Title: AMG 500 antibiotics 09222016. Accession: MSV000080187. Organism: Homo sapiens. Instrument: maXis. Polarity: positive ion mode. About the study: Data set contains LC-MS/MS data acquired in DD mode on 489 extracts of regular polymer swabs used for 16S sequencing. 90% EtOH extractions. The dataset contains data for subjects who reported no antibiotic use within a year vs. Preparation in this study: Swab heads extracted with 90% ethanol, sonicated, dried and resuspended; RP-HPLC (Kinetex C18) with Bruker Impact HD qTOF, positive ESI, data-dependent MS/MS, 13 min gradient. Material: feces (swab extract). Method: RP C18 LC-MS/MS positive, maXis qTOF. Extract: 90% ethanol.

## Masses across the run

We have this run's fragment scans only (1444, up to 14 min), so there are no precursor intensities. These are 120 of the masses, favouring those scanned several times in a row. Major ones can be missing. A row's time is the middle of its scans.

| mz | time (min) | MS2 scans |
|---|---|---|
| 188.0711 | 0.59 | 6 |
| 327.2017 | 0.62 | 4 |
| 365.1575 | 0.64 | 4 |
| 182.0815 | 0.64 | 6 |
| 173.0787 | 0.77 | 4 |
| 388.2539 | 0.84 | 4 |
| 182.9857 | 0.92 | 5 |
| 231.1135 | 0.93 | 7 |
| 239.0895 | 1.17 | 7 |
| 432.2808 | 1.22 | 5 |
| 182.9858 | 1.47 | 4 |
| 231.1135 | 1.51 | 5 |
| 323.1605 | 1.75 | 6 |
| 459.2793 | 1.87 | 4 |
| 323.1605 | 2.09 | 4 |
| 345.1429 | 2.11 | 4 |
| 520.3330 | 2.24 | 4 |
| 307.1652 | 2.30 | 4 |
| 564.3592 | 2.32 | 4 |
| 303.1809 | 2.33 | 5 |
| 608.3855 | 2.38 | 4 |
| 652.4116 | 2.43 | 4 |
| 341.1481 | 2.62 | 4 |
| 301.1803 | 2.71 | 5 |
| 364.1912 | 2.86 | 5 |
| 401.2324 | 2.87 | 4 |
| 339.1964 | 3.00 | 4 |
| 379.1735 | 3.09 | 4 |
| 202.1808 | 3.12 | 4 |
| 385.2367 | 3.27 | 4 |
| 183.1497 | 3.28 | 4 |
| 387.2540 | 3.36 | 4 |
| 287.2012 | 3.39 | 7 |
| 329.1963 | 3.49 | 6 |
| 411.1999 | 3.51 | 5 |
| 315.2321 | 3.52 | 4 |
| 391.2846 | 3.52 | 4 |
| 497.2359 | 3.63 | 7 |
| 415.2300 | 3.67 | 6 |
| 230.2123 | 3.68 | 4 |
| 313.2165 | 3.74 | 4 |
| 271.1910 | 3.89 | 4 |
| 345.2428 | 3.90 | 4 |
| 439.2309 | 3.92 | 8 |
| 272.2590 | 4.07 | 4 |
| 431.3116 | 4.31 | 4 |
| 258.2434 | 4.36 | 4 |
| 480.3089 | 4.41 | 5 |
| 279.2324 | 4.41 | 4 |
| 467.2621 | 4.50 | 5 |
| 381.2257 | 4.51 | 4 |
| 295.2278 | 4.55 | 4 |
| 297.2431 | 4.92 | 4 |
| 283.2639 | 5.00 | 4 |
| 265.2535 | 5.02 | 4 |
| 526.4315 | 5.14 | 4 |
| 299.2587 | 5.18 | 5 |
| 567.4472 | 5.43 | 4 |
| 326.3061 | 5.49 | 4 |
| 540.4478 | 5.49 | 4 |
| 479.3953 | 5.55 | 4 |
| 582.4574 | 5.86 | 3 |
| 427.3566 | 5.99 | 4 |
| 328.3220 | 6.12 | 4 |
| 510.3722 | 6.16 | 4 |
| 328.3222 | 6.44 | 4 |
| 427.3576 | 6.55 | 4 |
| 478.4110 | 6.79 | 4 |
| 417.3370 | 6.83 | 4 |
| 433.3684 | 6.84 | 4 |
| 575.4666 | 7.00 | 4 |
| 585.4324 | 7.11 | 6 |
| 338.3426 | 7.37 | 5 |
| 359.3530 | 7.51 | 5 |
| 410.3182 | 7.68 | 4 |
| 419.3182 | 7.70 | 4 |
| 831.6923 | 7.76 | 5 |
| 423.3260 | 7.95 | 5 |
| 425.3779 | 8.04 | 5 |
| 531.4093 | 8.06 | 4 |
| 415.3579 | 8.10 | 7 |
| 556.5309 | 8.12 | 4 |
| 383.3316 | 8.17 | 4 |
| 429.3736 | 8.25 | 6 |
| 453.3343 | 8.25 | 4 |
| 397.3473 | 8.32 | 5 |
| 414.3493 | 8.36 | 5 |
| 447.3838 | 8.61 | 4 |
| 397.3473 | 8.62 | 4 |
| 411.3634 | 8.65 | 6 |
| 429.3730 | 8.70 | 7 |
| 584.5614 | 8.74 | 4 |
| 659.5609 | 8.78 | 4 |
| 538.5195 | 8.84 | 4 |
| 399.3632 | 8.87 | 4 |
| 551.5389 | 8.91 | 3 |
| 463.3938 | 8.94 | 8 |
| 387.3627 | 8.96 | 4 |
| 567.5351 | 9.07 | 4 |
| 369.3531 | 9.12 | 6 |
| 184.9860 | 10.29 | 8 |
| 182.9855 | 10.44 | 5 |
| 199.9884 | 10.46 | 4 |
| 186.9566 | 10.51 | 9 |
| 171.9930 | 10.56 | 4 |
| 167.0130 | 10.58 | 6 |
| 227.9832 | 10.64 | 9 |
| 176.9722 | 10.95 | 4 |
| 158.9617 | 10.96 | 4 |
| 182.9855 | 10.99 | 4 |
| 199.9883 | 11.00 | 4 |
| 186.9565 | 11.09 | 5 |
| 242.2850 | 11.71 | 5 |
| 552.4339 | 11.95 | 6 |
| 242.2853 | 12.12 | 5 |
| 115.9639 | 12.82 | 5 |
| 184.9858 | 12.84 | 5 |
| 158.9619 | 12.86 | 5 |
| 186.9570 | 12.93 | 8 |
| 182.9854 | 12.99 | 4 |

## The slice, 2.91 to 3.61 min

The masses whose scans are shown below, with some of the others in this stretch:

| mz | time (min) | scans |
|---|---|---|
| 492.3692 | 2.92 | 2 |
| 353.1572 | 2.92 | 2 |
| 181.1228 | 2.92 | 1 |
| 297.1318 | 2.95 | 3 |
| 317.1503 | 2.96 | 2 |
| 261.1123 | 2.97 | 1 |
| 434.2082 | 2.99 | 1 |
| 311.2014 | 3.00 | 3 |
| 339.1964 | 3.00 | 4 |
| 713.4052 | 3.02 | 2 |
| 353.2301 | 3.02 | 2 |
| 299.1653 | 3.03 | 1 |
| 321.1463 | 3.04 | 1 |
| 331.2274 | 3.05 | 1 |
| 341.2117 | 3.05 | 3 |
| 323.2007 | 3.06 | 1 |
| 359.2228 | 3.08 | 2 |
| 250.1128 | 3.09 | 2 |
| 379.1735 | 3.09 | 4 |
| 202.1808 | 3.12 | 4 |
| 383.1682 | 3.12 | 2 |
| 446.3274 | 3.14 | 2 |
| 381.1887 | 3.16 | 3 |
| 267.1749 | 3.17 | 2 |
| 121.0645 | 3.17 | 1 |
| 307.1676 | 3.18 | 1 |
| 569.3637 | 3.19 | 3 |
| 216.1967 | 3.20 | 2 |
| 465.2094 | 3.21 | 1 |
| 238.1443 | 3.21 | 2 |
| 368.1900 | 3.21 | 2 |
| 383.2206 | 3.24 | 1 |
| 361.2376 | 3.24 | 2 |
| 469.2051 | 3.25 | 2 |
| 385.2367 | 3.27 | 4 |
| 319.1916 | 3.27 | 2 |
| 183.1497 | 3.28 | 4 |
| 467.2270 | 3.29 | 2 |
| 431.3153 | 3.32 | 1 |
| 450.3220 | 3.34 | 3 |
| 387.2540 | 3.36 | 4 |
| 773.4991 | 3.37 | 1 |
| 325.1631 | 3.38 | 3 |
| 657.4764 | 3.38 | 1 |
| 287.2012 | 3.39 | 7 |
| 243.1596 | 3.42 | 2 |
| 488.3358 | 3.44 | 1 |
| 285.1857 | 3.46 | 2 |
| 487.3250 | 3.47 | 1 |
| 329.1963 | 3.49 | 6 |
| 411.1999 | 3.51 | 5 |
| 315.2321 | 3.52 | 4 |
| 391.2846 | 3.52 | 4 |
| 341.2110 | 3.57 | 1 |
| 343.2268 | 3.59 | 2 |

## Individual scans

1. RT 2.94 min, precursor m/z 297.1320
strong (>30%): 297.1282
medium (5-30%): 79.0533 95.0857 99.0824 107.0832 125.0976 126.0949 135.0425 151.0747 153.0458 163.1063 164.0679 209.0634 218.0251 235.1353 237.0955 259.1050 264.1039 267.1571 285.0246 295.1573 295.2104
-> Neutral losses: C6H10O4 to 151.0747. By mass alone: 95.0857 C7H11+, 79.0533 C6H7+.

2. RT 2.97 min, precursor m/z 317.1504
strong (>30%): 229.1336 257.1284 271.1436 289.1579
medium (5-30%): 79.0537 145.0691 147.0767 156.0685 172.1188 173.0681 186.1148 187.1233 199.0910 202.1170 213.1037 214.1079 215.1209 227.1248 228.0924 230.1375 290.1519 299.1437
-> Ion C17H21N2O4+, likely [M+H]+ of C17H20N2O4; structure open. Estimated probability 0.88.
Peaks:
  m/z 79.0537 C6H7+
  m/z 147.0767 C5H11N2O3+
  m/z 156.0685 C10H8N2+•
  m/z 186.1148 C12H14N2+•
  m/z 187.1233 C12H15N2+
  m/z 214.1079 C10H16NO4+
  m/z 229.1336 C14H17N2O+ loss of C3H4O3
  m/z 257.1284 C15H17N2O2+ loss of C2H4O2
  m/z 271.1436 C16H19N2O2+ loss of CH2O2

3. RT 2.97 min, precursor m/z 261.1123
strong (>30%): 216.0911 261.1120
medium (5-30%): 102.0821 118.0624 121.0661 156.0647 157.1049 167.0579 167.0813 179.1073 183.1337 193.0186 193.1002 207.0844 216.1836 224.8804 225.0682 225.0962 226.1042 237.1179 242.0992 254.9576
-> Best ion formula, uncertain: C15H17O4+. This scan alone may not settle the call.

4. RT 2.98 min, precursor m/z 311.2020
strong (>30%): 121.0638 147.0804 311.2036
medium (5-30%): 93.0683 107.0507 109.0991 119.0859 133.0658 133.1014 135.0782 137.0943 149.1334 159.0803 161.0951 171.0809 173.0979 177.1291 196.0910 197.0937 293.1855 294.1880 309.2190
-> By mass alone: 133.1014 C10H13+, 119.0859 C9H11+.

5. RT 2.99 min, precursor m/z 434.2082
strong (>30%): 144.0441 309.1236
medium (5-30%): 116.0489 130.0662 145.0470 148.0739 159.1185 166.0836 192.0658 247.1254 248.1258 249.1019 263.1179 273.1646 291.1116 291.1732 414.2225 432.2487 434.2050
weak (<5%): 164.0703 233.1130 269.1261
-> Ion C25H28N3O4+, likely [M+H]+ of C25H27N3O4; structure open. Estimated probability 0.75.
Peaks:
  m/z 116.0489 C8H6N+
  m/z 144.0441 C9H6NO+
  m/z 164.0703 C9H10NO2+
  m/z 192.0658 C10H10NO3+
  m/z 249.1019 C16H13N2O+
  m/z 263.1179 C17H15N2O+
  m/z 273.1646 C21H21+
  m/z 291.1116 C18H15N2O2+
  m/z 291.1732 C21H23O+
  m/z 309.1236 C18H17N2O3+
  m/z 434.2050 C25H28N3O4+ (precursor)

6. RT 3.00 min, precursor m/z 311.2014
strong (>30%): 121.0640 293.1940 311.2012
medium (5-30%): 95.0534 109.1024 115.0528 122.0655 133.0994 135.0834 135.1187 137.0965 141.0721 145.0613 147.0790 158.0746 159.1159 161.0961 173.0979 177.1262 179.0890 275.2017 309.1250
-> The ion is C21H27O2+.

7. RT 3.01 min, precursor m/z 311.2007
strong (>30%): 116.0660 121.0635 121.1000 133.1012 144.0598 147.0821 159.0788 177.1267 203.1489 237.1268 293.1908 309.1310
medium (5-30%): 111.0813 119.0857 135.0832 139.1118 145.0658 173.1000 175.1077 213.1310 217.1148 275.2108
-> Neutral losses: H2O to 293.1908. By mass alone: 139.1118 C9H15O+, 133.1012 C10H13+, 119.0857 C9H11+, 111.0813 C7H11O+.

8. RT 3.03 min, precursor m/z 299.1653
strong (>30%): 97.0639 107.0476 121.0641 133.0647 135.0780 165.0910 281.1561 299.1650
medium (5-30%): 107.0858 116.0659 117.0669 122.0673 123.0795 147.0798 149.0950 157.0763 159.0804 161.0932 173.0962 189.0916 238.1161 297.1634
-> The ion is C19H23O3+.

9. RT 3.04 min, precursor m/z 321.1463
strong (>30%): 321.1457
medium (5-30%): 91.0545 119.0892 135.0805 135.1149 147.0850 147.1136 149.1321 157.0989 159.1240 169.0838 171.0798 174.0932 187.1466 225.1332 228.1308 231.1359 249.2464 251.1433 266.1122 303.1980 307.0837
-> Best ion formula, uncertain: C19H22NaO3+.

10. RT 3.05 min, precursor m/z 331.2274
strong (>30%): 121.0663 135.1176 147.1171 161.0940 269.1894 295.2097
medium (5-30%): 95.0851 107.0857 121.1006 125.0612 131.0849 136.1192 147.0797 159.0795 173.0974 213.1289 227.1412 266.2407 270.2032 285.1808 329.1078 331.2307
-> Ion C21H31O3+, likely [M+H]+ of C21H30O3; structure open.

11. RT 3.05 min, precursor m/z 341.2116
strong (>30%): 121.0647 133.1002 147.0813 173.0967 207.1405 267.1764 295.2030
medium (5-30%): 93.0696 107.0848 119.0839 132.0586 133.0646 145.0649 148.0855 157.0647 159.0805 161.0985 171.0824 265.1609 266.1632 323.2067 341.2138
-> Best ion formula, uncertain: C22H29O3+. This scan alone may not settle the call.

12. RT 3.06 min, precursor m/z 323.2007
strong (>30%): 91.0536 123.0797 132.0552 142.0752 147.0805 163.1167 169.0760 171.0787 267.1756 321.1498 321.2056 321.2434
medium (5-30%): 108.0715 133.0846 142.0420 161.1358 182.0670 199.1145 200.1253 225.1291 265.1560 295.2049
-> Neutral losses: CO to 295.2049. By mass alone: 132.0552 C7H6N3+, 91.0536 C7H7+.

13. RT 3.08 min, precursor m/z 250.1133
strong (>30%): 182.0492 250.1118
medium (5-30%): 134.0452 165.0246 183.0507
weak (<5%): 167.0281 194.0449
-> Ion C11H16N5S+, likely [M+H]+ of C11H15N5S; structure open. This scan alone may not settle the call. Estimated probability 0.77.
Peaks:
  m/z 134.0452 C5H4N5+
  m/z 182.0492 C6H8N5S+ loss of C5H8
  m/z 250.1118 C11H16N5S+ (precursor)
Possible structures for C11H15N5S [M+H]+ (probability):
  0.12 N-(3-methylbut-2-enyl)-2-methylsulfanyl-7H-purin-6-amine, CSc1nc(NCC=C(C)C)c2[nH]cnc2n1
  0.88 other

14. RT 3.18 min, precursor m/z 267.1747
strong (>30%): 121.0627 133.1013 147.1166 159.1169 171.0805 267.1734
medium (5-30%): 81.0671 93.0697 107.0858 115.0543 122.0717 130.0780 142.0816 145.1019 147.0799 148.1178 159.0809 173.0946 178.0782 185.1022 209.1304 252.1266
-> [M+H-H2O]+ of C19H24O2; best candidate, uncertain: Androsta-1,4-Dien-3,17-Dione, CC12C=CC(=O)C=C1CCC1C2CCC2(C)C(=O)CCC12. Estimated probability 0.58. Class: Steroids and steroid derivatives.
Peaks:
  m/z 93.0697 C7H9+
  m/z 107.0858 C8H11+
  m/z 115.0543 C9H7+
  m/z 122.0717 C8H10O+•
  m/z 130.0780 C10H10+•
  m/z 133.1013 C10H13+
  m/z 145.1019 C11H13+
  m/z 147.0799 C10H11O+
  m/z 147.1166 C11H15+
  m/z 159.0809 C11H11O+
  m/z 159.1169 C12H15+
  m/z 171.0805 C12H11O+ loss of C7H12
  m/z 178.0782 C14H10+•
  m/z 267.1734 C19H23O+ (precursor)
Possible structures (probability):
  0.58 Androsta-1,4-Dien-3,17-Dione, CC12C=CC(=O)C=C1CCC1C2CCC2(C)C(=O)CCC12 as [M+H-H2O]+
  0.08 CC12C=CCC1C1C=CC3=CC(=O)C=CC3(C)C1CC2 as [M+H]+
  0.05 7alpha,17beta-Dihydroxyandrosta-1,4-dien-3-one, CC12C=CC(=O)C=C1CC(O)C1C2CCC2(C)C(O)CCC12 as [M+H-2H2O]+
  0.29 other

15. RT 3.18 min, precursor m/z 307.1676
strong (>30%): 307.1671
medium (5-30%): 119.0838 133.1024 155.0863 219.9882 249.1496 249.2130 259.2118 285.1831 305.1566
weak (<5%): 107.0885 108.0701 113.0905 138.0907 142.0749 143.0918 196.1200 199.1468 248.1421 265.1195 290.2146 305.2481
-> Best ion formula, uncertain: C19H24NaO2+. Another ion of the same compound would help confirm this.

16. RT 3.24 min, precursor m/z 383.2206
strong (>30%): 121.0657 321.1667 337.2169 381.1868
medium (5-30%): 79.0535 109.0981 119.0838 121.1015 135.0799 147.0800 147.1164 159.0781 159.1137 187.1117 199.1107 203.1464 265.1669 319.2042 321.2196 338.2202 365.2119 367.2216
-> The ion is C22H32NaO4+. Another ion of the same compound would help confirm this.

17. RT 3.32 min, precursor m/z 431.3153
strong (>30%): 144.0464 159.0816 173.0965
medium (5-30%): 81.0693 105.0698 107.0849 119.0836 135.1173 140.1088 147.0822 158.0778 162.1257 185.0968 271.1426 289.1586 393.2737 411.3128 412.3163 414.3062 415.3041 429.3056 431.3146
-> Best ion formula, uncertain: C27H43O4+. Some main peaks are unassigned, so the spectrum may be mixed.

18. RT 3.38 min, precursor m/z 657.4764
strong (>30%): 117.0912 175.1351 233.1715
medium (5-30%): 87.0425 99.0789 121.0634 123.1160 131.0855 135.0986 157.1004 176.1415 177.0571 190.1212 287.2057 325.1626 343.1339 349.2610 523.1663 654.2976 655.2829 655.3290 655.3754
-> Best ion formula, uncertain: C33H69O12+. This scan alone may not settle the call.

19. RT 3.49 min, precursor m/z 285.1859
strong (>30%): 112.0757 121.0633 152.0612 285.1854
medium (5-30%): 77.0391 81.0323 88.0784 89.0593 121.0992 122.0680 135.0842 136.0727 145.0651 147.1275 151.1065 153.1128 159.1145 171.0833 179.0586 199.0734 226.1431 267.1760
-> The ion is C19H25O2+.

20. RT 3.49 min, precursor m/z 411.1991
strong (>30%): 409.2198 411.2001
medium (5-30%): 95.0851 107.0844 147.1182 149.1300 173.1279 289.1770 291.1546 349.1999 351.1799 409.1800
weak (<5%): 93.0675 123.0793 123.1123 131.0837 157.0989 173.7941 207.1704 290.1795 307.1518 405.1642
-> Best ion formula, uncertain: C19H32NaO8+.

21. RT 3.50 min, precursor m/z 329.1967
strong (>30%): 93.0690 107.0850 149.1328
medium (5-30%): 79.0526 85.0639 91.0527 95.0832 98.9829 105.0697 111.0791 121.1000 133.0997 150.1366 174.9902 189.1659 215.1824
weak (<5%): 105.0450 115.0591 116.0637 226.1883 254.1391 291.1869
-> Ion C17H29O6+, likely [M+H]+ of C17H28O6; structure open. Estimated probability 0.78.
Peaks:
  m/z 85.0639 C5H9O+
  m/z 93.0690 C7H9+
  m/z 105.0697 C8H9+
  m/z 107.0850 C8H11+
  m/z 149.1328 C11H17+

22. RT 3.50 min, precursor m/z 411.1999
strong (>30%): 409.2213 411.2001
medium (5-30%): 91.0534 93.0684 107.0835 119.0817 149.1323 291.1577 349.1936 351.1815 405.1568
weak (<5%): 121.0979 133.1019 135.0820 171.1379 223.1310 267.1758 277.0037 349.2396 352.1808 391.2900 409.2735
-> Ion C19H32NaO8+, likely [M+Na]+ of C19H32O8; structure open.

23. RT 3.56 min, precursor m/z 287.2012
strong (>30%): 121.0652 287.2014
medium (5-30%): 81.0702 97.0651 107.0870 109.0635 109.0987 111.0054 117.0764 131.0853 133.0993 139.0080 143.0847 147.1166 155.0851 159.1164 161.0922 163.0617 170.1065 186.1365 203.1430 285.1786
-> Best ion formula, uncertain: C19H27O2+.

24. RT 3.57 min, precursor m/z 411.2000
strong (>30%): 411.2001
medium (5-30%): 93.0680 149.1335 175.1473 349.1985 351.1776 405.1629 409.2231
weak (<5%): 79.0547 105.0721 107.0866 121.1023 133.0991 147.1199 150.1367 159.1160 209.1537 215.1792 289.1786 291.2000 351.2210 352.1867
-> Ion C19H32NaO8+, likely [M+Na]+ of C19H32O8; structure open.

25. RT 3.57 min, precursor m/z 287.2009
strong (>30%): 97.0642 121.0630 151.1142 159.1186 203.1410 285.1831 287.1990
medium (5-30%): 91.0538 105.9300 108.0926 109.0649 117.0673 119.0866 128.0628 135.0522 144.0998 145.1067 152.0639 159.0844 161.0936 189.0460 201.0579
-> Best ion formula, uncertain: C19H27O2+. Some main peaks are unassigned, so the spectrum may be mixed.

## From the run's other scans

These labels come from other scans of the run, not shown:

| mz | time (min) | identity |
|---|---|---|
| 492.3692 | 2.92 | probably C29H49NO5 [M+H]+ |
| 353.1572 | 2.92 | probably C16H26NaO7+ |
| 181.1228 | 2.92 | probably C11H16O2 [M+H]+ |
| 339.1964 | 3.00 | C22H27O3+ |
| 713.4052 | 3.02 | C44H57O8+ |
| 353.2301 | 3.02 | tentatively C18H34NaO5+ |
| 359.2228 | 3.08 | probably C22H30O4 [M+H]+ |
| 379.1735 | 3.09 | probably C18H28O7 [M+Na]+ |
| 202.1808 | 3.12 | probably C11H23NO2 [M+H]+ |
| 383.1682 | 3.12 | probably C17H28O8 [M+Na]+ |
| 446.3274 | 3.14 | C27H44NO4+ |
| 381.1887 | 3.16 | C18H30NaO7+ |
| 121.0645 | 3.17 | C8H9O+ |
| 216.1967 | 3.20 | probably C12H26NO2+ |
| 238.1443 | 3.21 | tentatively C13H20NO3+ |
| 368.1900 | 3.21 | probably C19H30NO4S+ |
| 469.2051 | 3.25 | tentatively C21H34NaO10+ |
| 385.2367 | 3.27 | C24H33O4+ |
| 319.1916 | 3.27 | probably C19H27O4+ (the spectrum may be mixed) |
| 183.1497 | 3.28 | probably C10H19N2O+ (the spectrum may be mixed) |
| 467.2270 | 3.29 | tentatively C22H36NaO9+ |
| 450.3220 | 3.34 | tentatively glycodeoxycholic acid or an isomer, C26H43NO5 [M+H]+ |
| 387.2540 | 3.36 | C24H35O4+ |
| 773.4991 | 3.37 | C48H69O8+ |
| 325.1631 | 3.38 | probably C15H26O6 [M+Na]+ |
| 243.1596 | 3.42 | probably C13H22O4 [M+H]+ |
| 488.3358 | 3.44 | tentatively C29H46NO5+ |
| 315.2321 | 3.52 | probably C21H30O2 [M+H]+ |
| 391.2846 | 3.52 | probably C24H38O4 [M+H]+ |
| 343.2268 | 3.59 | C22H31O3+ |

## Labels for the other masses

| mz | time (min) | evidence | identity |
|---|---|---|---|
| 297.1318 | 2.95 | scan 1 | not assigned |
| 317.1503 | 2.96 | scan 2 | probably C17H20N2O4 [M+H]+ |
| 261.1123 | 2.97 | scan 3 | tentatively C15H17O4+ |
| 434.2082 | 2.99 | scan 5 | probably C25H27N3O4 [M+H]+ |
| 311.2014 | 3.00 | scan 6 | probably C21H27O2+ |
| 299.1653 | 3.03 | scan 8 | probably C19H23O3+ |
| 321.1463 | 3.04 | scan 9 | tentatively C19H22NaO3+ |
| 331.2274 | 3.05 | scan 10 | probably C21H30O3 [M+H]+ |
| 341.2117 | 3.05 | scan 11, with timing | probably [M+H-H2O]+ of the molecule that gives 359.2228 (C22H30O4) |
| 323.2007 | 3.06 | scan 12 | not assigned |
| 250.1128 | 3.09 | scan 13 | probably C11H15N5S [M+H]+ |
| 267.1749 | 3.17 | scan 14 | tentatively Androsta-1,4-Dien-3,17-Dione, C19H24O2 [M+H-H2O]+ |
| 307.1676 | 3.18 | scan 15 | tentatively C19H24NaO2+ |
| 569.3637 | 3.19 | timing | probably [2M+H]+ of the molecule that gives 267.1749 (tentatively Androsta-1,4-Dien-3,17-Dione) |
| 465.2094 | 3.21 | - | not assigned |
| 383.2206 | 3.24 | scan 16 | probably C22H32NaO4+ |
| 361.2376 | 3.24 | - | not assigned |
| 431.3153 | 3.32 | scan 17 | tentatively C27H43O4+ (the spectrum may be mixed) |
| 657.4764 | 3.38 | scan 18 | tentatively C33H69O12+ |
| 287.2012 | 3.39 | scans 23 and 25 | tentatively C19H27O2+ |
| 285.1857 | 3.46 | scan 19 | probably C19H25O2+ |
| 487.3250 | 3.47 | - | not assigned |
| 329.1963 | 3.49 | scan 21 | probably C17H28O6 [M+H]+ |
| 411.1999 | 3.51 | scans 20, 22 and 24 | probably C19H32O8 [M+Na]+ |
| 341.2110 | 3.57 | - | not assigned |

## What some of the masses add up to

- At 3.08 min, 2 masses probably come from one molecule, C22H30O4: 359.2228 [M+H]+ and 341.2117 [M+H-H2O]+.
- At 3.17 min, 2 masses probably come from one molecule, tentatively Androsta-1,4-Dien-3,17-Dione (C19H24O2): 267.1749 [M+H-H2O]+ and 569.3637 [2M+H]+.